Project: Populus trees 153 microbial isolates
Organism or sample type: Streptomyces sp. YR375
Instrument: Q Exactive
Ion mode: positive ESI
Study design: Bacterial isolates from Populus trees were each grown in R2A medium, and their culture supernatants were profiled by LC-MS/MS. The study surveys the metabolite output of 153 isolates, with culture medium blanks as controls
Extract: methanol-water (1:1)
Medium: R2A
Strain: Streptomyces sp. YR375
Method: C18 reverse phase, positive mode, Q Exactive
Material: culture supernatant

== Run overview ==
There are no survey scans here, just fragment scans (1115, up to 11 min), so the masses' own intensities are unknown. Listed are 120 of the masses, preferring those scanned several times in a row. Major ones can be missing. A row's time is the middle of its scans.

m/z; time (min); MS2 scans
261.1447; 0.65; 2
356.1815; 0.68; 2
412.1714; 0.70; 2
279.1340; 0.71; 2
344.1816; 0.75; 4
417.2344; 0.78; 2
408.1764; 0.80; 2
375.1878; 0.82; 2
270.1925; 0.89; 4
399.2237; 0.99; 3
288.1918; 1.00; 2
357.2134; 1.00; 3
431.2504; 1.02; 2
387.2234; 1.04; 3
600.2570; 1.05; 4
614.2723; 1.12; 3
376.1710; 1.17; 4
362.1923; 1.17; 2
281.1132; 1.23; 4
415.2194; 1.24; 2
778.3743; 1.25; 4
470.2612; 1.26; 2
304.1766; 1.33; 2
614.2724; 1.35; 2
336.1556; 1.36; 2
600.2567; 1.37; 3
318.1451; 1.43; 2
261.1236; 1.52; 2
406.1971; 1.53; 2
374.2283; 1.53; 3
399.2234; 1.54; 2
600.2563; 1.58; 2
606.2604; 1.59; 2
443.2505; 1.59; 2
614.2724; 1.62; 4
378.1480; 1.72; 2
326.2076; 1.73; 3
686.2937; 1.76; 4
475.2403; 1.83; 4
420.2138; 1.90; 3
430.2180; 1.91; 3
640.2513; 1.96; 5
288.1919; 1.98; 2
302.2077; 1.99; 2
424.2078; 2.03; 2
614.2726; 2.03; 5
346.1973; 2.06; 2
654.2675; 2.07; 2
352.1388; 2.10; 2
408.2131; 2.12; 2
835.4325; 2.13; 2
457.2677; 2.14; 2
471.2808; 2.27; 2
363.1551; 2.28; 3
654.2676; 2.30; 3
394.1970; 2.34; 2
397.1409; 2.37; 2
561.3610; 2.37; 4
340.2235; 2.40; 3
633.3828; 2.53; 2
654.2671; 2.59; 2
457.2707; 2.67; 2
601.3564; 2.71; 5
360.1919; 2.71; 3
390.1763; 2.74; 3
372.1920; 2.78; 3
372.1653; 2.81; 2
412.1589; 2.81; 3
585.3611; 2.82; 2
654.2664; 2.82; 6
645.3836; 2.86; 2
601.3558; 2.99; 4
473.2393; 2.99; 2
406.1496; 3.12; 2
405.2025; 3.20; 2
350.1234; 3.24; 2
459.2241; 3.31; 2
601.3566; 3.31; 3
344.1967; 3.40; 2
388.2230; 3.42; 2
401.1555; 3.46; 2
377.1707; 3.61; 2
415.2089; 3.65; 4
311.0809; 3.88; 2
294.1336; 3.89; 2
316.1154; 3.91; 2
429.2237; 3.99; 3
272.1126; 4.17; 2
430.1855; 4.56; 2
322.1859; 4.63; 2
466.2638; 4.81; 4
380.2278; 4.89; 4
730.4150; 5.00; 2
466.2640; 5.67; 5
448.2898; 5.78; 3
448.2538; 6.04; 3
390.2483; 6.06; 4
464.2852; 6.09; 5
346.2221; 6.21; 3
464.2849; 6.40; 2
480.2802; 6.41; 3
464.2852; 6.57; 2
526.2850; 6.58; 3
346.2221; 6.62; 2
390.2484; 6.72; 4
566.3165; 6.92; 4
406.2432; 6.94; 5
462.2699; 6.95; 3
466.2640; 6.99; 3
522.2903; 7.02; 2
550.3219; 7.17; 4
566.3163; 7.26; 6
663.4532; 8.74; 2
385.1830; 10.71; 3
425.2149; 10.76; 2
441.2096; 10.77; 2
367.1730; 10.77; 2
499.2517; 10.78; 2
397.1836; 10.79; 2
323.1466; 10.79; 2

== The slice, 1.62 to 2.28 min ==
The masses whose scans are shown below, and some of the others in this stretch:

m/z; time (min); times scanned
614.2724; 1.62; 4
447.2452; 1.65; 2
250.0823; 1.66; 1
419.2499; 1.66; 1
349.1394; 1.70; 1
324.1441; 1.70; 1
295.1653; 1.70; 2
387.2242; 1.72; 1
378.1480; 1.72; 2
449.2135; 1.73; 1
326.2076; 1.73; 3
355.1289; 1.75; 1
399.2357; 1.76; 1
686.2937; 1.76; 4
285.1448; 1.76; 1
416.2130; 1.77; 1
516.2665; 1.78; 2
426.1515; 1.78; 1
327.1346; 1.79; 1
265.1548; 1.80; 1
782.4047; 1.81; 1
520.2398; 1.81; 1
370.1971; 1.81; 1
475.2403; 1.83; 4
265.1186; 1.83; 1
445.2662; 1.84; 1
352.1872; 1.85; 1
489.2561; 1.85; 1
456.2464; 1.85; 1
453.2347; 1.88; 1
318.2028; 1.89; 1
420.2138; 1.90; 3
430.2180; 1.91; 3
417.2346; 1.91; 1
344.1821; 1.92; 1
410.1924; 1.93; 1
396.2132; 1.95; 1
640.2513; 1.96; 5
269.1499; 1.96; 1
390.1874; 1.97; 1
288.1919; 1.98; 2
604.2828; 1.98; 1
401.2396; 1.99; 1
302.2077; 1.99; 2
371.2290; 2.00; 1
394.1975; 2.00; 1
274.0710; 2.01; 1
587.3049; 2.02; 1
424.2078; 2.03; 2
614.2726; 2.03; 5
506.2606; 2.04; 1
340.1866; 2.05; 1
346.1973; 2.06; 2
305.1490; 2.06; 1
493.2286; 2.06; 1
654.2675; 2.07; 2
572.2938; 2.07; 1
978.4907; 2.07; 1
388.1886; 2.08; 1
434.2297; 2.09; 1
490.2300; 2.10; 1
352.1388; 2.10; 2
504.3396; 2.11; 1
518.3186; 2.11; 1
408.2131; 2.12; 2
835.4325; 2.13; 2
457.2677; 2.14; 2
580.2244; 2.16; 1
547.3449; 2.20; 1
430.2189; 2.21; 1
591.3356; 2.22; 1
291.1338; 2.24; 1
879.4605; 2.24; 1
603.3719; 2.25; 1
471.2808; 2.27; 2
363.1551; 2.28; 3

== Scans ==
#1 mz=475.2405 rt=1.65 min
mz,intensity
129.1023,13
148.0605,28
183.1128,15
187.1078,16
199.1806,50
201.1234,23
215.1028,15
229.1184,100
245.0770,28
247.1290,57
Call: Ion formula probably C20H35N4O9+. This scan alone may not settle the call. (p = 0.69).
Assigned peaks:
129.1023: C6H13N2O+
148.0605: C5H10NO4+
183.1128: C9H15N2O2+
187.1078: C8H15N2O3+
199.1806: C11H23N2O+
201.1234: C9H17N2O3+
215.1028: C9H15N2O4+
229.1184: C10H17N2O4+
245.0770: C9H13N2O6+
247.1290: C10H19N2O5+

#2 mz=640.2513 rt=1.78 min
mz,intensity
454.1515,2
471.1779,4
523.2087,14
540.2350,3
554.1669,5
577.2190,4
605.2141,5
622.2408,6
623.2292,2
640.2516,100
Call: Neutral losses: H2O to 622.2408, H2O + NH3 to 605.2141. Tentative formulas, best first: C32H38N3O11+ 0.20.

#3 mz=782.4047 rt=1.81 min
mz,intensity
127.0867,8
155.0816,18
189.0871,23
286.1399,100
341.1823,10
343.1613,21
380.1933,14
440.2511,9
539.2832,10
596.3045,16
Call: Low-mass fragments fit 155.0816 C7H11N2O2+, 127.0867 C6H11N2O+.

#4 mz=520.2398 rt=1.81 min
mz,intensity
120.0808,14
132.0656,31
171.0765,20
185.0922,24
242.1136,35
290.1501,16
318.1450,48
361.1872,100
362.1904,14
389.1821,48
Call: Likely formula C24H33N5O8 ([M+H]+, ion C24H34N5O8+). (p = 0.99). Likely class: Carboxylic acids and derivatives.
Candidates for C24H33N5O8 [M+H]+, with the chance of each:
CC(N)C(=O)N1CC(O)CC1C(=O)NCC(=O)NC(Cc1ccccc1)C(=O)N1CC(O)CC1C(=O)O (in silico), p=0.17
none of these, p=0.83
Assigned peaks:
120.0808: C8H10N+
132.0656: C5H10NO3+
171.0765: C7H11N2O3+
185.0922: C8H13N2O3+
242.1136: C10H16N3O4+
290.1501: C15H20N3O3+
318.1450: C16H20N3O4+
389.1821: C19H25N4O5+

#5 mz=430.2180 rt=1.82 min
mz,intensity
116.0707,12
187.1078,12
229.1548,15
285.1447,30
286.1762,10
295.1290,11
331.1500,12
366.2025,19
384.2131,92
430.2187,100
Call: Likely formula C19H31N3O8 ([M+H]+, ion C19H32N3O8+). (p = 0.95). Likely class: Carboxylic acids and derivatives.
Assigned peaks:
116.0707: C5H10NO2+
187.1078: C8H15N2O3+
229.1548: C11H21N2O3+
285.1447: C13H21N2O5+
286.1762: C13H24N3O4+
295.1290: C14H19N2O5+
331.1500: C14H23N2O7+ (C5H9NO lost)
366.2025: C18H28N3O5+ (CH2O2 + H2O lost)
384.2131: C18H30N3O6+ (CH2O2 lost)
430.2187: C19H32N3O8+ (precursor)

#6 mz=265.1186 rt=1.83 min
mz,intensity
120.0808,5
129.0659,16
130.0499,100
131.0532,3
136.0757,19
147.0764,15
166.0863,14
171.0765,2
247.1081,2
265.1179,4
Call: Level 2: Phenylacetylglutamine | C13H16N2O4 | [M+H]+ | NC(=O)CCC(NC(=O)Cc1ccccc1)C(=O)O.
Assigned peaks:
129.0659: C5H9N2O2+
130.0499: C5H8NO3+
136.0757: C8H10NO+
147.0764: C5H11N2O3+
247.1081: C13H15N2O3+ (H2O lost)
265.1179: C13H17N2O4+ (precursor)

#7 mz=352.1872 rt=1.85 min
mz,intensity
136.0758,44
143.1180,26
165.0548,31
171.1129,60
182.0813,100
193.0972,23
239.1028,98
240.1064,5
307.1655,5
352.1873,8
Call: Likely formula C17H25N3O5 ([M+H]+, ion C17H26N3O5+). (p = 0.95). Likely class: Polypeptides.
Candidates for C17H25N3O5 [M+H]+, with the chance of each:
Leu-Gly-Tyr, CC(C)CC(N)C(=O)NCC(=O)NC(Cc1ccc(O)cc1)C(=O)O, p=0.51
Ile-Gly-Tyr, CCC(C)C(N)C(=O)NCC(=O)NC(Cc1ccc(O)cc1)C(=O)O, p=0.07
Gly-Leu-Tyr, CC(C)CC(NC(=O)CN)C(=O)NC(Cc1ccc(O)cc1)C(=O)O, p=0.04
none of these, p=0.38
Assigned peaks:
136.0758: C8H10NO+
143.1180: C7H15N2O+
165.0548: C9H9O3+
171.1129: C8H15N2O2+
182.0813: C9H12NO3+
193.0972: C10H13N2O2+
239.1028: C11H15N2O4+
307.1655: C16H23N2O4+ (CH3NO lost)
352.1873: C17H26N3O5+ (precursor)

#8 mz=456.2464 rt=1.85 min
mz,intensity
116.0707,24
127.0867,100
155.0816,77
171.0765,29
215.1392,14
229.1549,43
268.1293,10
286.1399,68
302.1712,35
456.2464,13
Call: Likely formula C20H33N5O7 ([M+H]+, ion C20H34N5O7+). (p = 0.91).
Assigned peaks:
116.0707: C5H10NO2+
127.0867: C6H11N2O+
155.0816: C7H11N2O2+
171.0765: C7H11N2O3+
215.1392: C10H19N2O3+
229.1549: C11H21N2O3+
268.1293: C12H18N3O4+
286.1399: C12H20N3O5+
302.1712: C13H24N3O5+
456.2464: C20H34N5O7+ (precursor)

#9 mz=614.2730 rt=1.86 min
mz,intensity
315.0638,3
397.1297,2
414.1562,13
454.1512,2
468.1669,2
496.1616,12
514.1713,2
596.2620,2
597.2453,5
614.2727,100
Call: Neutral losses: NH3 to 597.2453, H2O to 596.2620. Tentative formulas, best first: C31H40N3O10+ 0.12.

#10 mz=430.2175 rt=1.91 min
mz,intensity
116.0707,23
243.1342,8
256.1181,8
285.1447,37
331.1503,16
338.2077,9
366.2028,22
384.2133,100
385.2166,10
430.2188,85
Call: Likely formula C19H31N3O8 ([M+H]+, ion C19H32N3O8+). (p = 0.94). Likely class: Carboxylic acids and derivatives.
Assigned peaks:
116.0707: C5H10NO2+
243.1342: C11H19N2O4+
256.1181: C12H18NO5+
285.1447: C13H21N2O5+
331.1503: C14H23N2O7+ (C5H9NO lost)
338.2077: C17H28N3O4+ (C2H4O4 lost)
366.2028: C18H28N3O5+ (CH2O2 + H2O lost)
384.2133: C18H30N3O6+ (CH2O2 lost)
430.2188: C19H32N3O8+ (precursor)

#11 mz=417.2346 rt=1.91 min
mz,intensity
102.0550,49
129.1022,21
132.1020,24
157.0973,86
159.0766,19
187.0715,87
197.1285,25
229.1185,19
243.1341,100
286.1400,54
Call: Likely formula C18H32N4O7 ([M+H]+, ion C18H33N4O7+). (p = 0.99).
Assigned peaks:
102.0550: C4H8NO2+
129.1022: C6H13N2O+
132.1020: C6H14NO2+
157.0973: C7H13N2O2+
159.0766: C6H11N2O3+
187.0715: C7H11N2O4+
197.1285: C10H17N2O2+
229.1185: C10H17N2O4+
243.1341: C11H19N2O4+
286.1400: C12H20N3O5+

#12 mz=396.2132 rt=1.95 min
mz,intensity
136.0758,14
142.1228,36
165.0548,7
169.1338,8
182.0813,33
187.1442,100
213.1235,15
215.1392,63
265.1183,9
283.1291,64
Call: Tentatively Ile-Thr-Tyr, CCC(C)C(N)C(=O)NC(C(=O)NC(Cc1ccc(O)cc1)C(=O)O)C(C)O or a related isomer (C19H29N3O6, [M+H]+). (p = 0.51).
Assigned peaks:
136.0758: C8H10NO+
142.1228: C8H16NO+
165.0548: C9H9O3+
169.1338: C9H17N2O+
182.0813: C9H12NO3+
187.1442: C9H19N2O2+
213.1235: C10H17N2O3+
215.1392: C10H19N2O3+
265.1183: C13H17N2O4+
283.1291: C13H19N2O5+

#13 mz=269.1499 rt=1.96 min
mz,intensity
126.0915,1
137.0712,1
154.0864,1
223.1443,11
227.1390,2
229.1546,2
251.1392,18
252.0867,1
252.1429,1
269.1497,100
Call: Likely formula C13H20N2O4 ([M+H]+, ion C13H21N2O4+). (p = 0.85).
Assigned peaks:
126.0915: C7H12NO+
137.0712: C7H9N2O+
154.0864: C8H12NO2+
223.1443: C12H19N2O2+ (CH2O2 lost)
227.1390: C11H19N2O3+ (C2H2O lost)
251.1392: C13H19N2O3+ (H2O lost)
269.1497: C13H21N2O4+ (precursor)

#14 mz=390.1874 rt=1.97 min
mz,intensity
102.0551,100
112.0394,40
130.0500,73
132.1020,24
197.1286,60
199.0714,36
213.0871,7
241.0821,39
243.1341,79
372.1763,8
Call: Likely formula C16H27N3O8 ([M+H]+, ion C16H28N3O8+). (p = 0.99).
Assigned peaks:
102.0551: C4H8NO2+
112.0394: C5H6NO2+
130.0500: C5H8NO3+
132.1020: C6H14NO2+
197.1286: C10H17N2O2+
199.0714: C8H11N2O4+
213.0871: C9H13N2O4+
241.0821: C10H13N2O5+
243.1341: C11H19N2O4+
372.1763: C16H26N3O7+ (H2O lost)

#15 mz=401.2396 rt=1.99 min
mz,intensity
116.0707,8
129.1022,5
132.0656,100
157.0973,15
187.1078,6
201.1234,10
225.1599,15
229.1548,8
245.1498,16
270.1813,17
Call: Likely formula C18H32N4O6 ([M+H]+, ion C18H33N4O6+). (p = 0.95).
Assigned peaks:
116.0707: C5H10NO2+
129.1022: C6H13N2O+
132.0656: C5H10NO3+
157.0973: C7H13N2O2+
187.1078: C8H15N2O3+
201.1234: C9H17N2O3+
225.1599: C12H21N2O2+
229.1548: C11H21N2O3+
245.1498: C11H21N2O4+
270.1813: C13H24N3O3+

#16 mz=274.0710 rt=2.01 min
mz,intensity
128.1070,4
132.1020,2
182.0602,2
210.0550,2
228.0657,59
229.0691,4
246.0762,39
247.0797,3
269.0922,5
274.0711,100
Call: Likely formula C14H11NO5 ([M+H]+, ion C14H12NO5+). (p = 0.94).
Assigned peaks:
228.0657: C13H10NO3+ (CH2O2 lost)
246.0762: C13H12NO4+ (CO lost)
274.0711: C14H12NO5+ (precursor)

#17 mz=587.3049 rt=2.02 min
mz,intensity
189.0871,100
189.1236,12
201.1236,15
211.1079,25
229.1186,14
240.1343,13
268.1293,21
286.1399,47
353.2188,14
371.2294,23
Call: No annotation.

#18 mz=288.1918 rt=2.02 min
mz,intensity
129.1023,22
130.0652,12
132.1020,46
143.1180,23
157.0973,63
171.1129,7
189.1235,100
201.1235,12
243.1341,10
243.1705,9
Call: Likely formula C13H25N3O4 ([M+H]+, ion C13H26N3O4+). (p = 0.99). Likely class: Polypeptides.
Candidates for C13H25N3O4 [M+H]+, with the chance of each:
Val-Gly-Ile, CCC(C)C(NC(=O)CNC(=O)C(N)C(C)C)C(=O)O, p=0.16
Val-Gly-Leu, CC(C)CC(NC(=O)CNC(=O)C(N)C(C)C)C(=O)O, p=0.04
none of these, p=0.80
Assigned peaks:
129.1023: C6H13N2O+
130.0652: C9H8N+
132.1020: C6H14NO2+
143.1180: C7H15N2O+
157.0973: C7H13N2O2+
171.1129: C8H15N2O2+
189.1235: C8H17N2O3+ (C5H9NO lost)
201.1235: C9H17N2O3+ (C4H9NO lost)
243.1341: C11H19N2O4+ (C2H7N lost)
243.1705: C12H23N2O3+ (CH3NO lost)

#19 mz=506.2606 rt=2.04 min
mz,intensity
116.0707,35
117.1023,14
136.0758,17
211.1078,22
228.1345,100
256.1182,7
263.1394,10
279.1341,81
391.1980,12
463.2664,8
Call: Likely formula C24H35N5O7 ([M+H]+, ion C24H36N5O7+). (p = 0.98).
Assigned peaks:
116.0707: C5H10NO2+
117.1023: C5H13N2O+
136.0758: C8H10NO+
211.1078: C10H15N2O3+
228.1345: C10H18N3O3+
256.1182: C12H18NO5+
263.1394: C14H19N2O3+
279.1341: C14H19N2O4+
391.1980: C19H27N4O5+

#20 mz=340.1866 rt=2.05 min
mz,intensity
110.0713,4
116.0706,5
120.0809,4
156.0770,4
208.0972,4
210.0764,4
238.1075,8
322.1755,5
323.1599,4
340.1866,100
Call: The ion is C16H26N3O5+. (p = 0.97).
Assigned peaks:
110.0713: C5H8N3+
116.0706: C5H10NO2+
120.0809: C8H10N+
156.0770: C6H10N3O2+
208.0972: C11H14NO3+
210.0764: C10H12NO4+
238.1075: C12H16NO4+
322.1755: C16H24N3O4+ (H2O lost)
323.1599: C16H23N2O5+ (NH3 lost)
340.1866: C16H26N3O5+ (precursor)

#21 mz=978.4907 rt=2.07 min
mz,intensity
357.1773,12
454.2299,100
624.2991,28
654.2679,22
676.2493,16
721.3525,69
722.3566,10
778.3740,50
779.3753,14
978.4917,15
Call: No confident match or formula.

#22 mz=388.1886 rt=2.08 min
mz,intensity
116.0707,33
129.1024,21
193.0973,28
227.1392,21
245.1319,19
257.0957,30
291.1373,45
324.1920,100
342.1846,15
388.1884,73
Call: Likely formula C17H29N3O5S ([M+H]+, ion C17H30N3O5S+). (p = 0.92).
Assigned peaks:
116.0707: C5H10NO2+
129.1024: C6H13N2O+
193.0973: C10H13N2O2+
227.1392: C11H19N2O3+
245.1319: C11H21N2O2S+
257.0957: C11H17N2O3S+
291.1373: C12H23N2O4S+ (C5H7NO lost)
324.1920: C16H26N3O4+ (CH4OS lost)
342.1846: C16H28N3O3S+ (CH2O2 lost)
388.1884: C17H30N3O5S+ (precursor)

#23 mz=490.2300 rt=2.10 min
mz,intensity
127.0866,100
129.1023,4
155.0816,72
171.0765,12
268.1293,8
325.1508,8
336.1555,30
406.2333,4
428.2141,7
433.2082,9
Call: Likely formula C23H31N5O7 ([M+H]+, ion C23H32N5O7+). (p = 0.99). Likely class: Polypeptides.
Candidates for C23H31N5O7 [M+H]+, with the chance of each:
NCC(=O)N1CCCC1C(=O)N1CC(O)CC1C(=O)NCC(=O)NC(Cc1ccccc1)C(=O)O (in silico), p=0.19
none of these, p=0.81
Assigned peaks:
127.0866: C6H11N2O+
129.1023: C6H13N2O+
155.0816: C7H11N2O2+
171.0765: C7H11N2O3+
268.1293: C12H18N3O4+
325.1508: C14H21N4O5+
336.1555: C16H22N3O5+
433.2082: C21H29N4O6+ (C2H3NO lost)

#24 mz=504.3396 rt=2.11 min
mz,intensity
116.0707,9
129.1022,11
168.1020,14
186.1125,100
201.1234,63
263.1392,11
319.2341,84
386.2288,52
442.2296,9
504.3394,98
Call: Low-mass fragments fit 129.1022 C6H13N2O+, 116.0707 C5H10NO2+. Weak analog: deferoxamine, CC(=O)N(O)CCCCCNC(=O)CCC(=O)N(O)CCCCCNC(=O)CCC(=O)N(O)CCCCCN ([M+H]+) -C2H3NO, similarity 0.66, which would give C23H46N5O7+.

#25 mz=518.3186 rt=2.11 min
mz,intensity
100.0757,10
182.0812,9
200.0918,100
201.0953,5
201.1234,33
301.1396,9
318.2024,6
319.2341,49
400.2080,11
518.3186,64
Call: Likely formula C23H43N5O8 ([M+H]+, ion C23H44N5O8+). (p = 0.99).
Candidates for C23H43N5O8 [M+H]+, with the chance of each:
NCCCCCN(O)C(=O)CCC(=O)NCCCCCN(O)C(=O)CCC(=O)NCCCCC(=O)O (in silico), p=0.09
CC(C)C(NC(=O)CCC(=O)N(O)CCCCCNC(=O)CCC(=O)N(O)CCCCCN)C(=O)O (in silico), p=0.08
none of these, p=0.83
Assigned peaks:
100.0757: C5H10NO+
182.0812: C9H12NO3+
200.0918: C9H14NO4+
201.1234: C9H17N2O3+
301.1396: C13H21N2O6+
318.2024: C14H28N3O5+
319.2341: C14H31N4O4+
400.2080: C18H30N3O7+
518.3186: C23H44N5O8+ (precursor)

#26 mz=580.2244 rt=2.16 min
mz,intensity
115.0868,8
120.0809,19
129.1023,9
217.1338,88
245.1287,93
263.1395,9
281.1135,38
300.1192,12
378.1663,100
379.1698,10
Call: Likely formula C25H33N5O11 ([M+H]+, ion C25H34N5O11+). (p = 0.78). Likely class: Polypeptides.
Candidates for C25H33N5O11 [M+H]+, with the chance of each:
NC(CO)C(=O)NC(CC(=O)O)C(=O)N1CCCC1C(=O)NC(Cc1ccccc1)C(=O)NC(CC(=O)O)C(=O)O (in silico), p=0.11
none of these, p=0.89
Assigned peaks:
115.0868: C5H11N2O+
120.0809: C8H10N+
129.1023: C6H13N2O+
217.1338: C13H17N2O+
245.1287: C14H17N2O2+
263.1395: C14H19N2O3+
281.1135: C13H17N2O5+
300.1192: C12H18N3O6+
378.1663: C18H24N3O6+

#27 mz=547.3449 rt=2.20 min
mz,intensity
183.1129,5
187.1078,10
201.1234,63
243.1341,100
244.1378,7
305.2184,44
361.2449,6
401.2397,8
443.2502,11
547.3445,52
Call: Tentatively CC(=O)N(O)CCCCCNC(=O)CCC(=O)N(O)CCCCCNC(=O)CCC(=O)N(O)CCCCN (C24H46N6O8, [M+H]+). (p = 0.52). Likely class: Fatty Acyls.
Candidates for C24H46N6O8 [M+H]+, with the chance of each:
CC(=O)N(O)CCCCCNC(=O)CCC(=O)N(O)CCCCCNC(=O)CCC(=O)N(O)CCCCN, p=0.52
none of these, p=0.48
Assigned peaks:
183.1129: C9H15N2O2+
187.1078: C8H15N2O3+
201.1234: C9H17N2O3+
243.1341: C11H19N2O4+
305.2184: C13H29N4O4+
361.2449: C16H33N4O5+
401.2397: C18H33N4O6+
443.2502: C20H35N4O7+
547.3445: C24H47N6O8+ (precursor)

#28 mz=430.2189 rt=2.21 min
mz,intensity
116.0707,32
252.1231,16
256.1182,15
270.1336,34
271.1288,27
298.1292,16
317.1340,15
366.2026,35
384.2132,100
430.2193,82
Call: Likely formula C19H31N3O8 ([M+H]+, ion C19H32N3O8+). (p = 0.96).
Assigned peaks:
116.0707: C5H10NO2+
252.1231: C13H18NO4+
256.1182: C12H18NO5+
270.1336: C13H20NO5+
271.1288: C12H19N2O5+
298.1292: C14H20NO6+
317.1340: C13H21N2O7+
366.2026: C18H28N3O5+ (CH2O2 + H2O lost)
384.2132: C18H30N3O6+ (CH2O2 lost)
430.2193: C19H32N3O8+ (precursor)

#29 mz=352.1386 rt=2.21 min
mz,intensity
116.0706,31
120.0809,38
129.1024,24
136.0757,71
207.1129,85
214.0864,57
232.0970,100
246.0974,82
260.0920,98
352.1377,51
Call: The ion is C17H22NO7+. (p = 0.99).
Assigned peaks:
116.0706: C5H10NO2+
120.0809: C8H10N+
136.0757: C8H10NO+
214.0864: C13H12NO2+
232.0970: C13H14NO3+
246.0974: C10H16NO6+
260.0920: C14H14NO4+ (C3H8O3 lost)
352.1377: C17H22NO7+ (precursor)

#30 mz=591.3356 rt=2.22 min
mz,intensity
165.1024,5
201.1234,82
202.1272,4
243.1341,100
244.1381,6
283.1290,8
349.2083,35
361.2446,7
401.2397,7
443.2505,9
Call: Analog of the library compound (CC(=O)N(O)CCCCNC(=O)CCC(=O)N(O)CCCCCNC(=O)CCC(=O)N(O)CCCCCN); mass difference +43.9898, +CO2. 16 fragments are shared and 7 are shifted. So [M+H]+ of C25H46N6O10. The scaffold is a hypothesis.
Assigned peaks:
165.1024: C9H13N2O+
201.1234: C9H17N2O3+
243.1341: C11H19N2O4+
283.1290: C13H19N2O5+
349.2083: C14H29N4O6+
361.2446: C16H33N4O5+

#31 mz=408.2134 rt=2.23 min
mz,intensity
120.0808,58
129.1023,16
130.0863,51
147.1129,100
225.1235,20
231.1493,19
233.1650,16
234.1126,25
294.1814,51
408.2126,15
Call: Likely formula C20H29N3O6 ([M+H]+, ion C20H30N3O6+). (p = 0.96).
Assigned peaks:
120.0808: C8H10N+
129.1023: C6H13N2O+
130.0863: C6H12NO2+
147.1129: C6H15N2O2+
225.1235: C11H17N2O3+
231.1493: C14H19N2O+
233.1650: C14H21N2O+
234.1126: C13H16NO3+
294.1814: C15H24N3O3+
408.2126: C20H30N3O6+ (precursor)

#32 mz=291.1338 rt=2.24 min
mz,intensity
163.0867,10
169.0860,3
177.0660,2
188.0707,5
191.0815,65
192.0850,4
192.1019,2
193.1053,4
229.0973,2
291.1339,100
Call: Likely formula C15H18N2O4 ([M+H]+, ion C15H19N2O4+). (p = 0.95).
Assigned peaks:
163.0867: C9H11N2O+
169.0860: C9H13O3+
188.0707: C11H10NO2+
191.0815: C10H11N2O2+
291.1339: C15H19N2O4+ (precursor)

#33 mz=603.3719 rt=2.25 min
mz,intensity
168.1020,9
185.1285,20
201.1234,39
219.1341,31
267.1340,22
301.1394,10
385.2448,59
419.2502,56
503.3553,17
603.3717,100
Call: Likely formula C27H50N6O9 ([M+H]+, ion C27H51N6O9+). (p = 0.99).
Candidates for C27H50N6O9 [M+H]+, with the chance of each:
NCCCCCNC(=O)CCC(=O)N(O)CCCCCNC(=O)CCC(=O)N(O)CCCCCNC(=O)CCC(=O)O (in silico), p=0.12
none of these, p=0.88
Assigned peaks:
168.1020: C9H14NO2+
185.1285: C9H17N2O2+
201.1234: C9H17N2O3+
219.1341: C9H19N2O4+
267.1340: C13H19N2O4+
301.1394: C13H21N2O6+
419.2502: C18H35N4O7+
503.3553: C23H47N6O6+
603.3717: C27H51N6O9+ (precursor)

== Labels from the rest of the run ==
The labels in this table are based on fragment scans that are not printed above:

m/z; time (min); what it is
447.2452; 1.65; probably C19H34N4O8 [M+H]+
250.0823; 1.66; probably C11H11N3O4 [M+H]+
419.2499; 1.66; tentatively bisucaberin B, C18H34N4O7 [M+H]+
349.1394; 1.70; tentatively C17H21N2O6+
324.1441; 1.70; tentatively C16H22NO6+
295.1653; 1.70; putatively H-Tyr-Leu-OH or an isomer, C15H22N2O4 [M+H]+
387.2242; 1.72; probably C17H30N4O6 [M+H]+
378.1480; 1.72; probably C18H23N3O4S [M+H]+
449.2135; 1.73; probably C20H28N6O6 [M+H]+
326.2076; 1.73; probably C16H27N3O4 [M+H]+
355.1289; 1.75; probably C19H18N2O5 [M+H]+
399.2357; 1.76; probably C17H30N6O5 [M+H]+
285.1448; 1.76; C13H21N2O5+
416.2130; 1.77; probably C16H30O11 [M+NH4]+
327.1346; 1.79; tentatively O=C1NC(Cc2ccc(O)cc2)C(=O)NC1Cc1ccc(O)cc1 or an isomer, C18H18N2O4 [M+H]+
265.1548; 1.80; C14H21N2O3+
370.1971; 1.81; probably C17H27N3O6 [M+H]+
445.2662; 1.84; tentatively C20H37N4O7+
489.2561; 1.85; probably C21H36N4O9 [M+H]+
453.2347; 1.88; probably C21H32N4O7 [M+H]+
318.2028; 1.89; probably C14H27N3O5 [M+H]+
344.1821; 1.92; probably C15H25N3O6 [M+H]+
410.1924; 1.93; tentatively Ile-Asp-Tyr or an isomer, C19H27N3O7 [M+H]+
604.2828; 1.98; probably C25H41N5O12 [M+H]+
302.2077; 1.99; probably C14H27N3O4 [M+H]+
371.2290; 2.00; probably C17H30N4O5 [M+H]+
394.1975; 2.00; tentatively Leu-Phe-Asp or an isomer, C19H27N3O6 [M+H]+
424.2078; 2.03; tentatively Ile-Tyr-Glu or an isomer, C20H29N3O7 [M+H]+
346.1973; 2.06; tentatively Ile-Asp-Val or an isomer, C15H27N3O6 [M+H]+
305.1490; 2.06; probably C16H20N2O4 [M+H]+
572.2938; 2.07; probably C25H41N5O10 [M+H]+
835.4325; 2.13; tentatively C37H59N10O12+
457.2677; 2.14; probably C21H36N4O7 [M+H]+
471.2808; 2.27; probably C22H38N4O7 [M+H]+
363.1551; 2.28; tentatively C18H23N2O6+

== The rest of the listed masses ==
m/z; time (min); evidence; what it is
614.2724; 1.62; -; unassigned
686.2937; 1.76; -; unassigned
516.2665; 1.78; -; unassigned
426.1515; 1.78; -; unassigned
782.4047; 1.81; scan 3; unassigned
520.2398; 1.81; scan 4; probably C24H33N5O8 [M+H]+
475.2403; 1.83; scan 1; tentatively C20H35N4O9+
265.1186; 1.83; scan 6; putatively Phenylacetylglutamine, C13H16N2O4 [M+H]+
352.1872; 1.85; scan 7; probably C17H25N3O5 [M+H]+
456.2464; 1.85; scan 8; probably C20H33N5O7 [M+H]+
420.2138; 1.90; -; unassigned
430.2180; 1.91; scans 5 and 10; probably C19H31N3O8 [M+H]+
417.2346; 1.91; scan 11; probably C18H32N4O7 [M+H]+
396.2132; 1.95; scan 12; tentatively Ile-Thr-Tyr or an isomer, C19H29N3O6 [M+H]+
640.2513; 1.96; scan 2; unassigned
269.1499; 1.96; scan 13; probably C13H20N2O4 [M+H]+
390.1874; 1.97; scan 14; probably C16H27N3O8 [M+H]+
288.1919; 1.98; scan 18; probably C13H25N3O4 [M+H]+
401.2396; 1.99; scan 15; probably C18H32N4O6 [M+H]+
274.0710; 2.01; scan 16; probably C14H11NO5 [M+H]+
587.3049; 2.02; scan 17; unassigned
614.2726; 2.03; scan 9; unassigned
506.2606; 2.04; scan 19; probably C24H35N5O7 [M+H]+
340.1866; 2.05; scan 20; C16H26N3O5+
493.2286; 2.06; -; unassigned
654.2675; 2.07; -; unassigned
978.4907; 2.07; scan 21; unassigned
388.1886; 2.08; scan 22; probably C17H29N3O5S [M+H]+
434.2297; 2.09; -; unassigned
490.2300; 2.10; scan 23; probably C23H31N5O7 [M+H]+
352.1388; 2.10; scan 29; C17H22NO7+
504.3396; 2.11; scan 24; unassigned
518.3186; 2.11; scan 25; probably C23H43N5O8 [M+H]+
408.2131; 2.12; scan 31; probably C20H29N3O6 [M+H]+
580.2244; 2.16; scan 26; probably C25H33N5O11 [M+H]+
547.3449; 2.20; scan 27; tentatively CC(=O)N(O)CCCCCNC(=O)CCC(=O)N(O)CCCCCNC(=O)CCC(=O)N(O)CCCCN, C24H46N6O8 [M+H]+
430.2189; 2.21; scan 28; probably C19H31N3O8 [M+H]+
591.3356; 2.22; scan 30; probably C25H46N6O10 [M+H]+
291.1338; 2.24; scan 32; probably C15H18N2O4 [M+H]+
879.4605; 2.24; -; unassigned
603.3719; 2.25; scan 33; probably C27H50N6O9 [M+H]+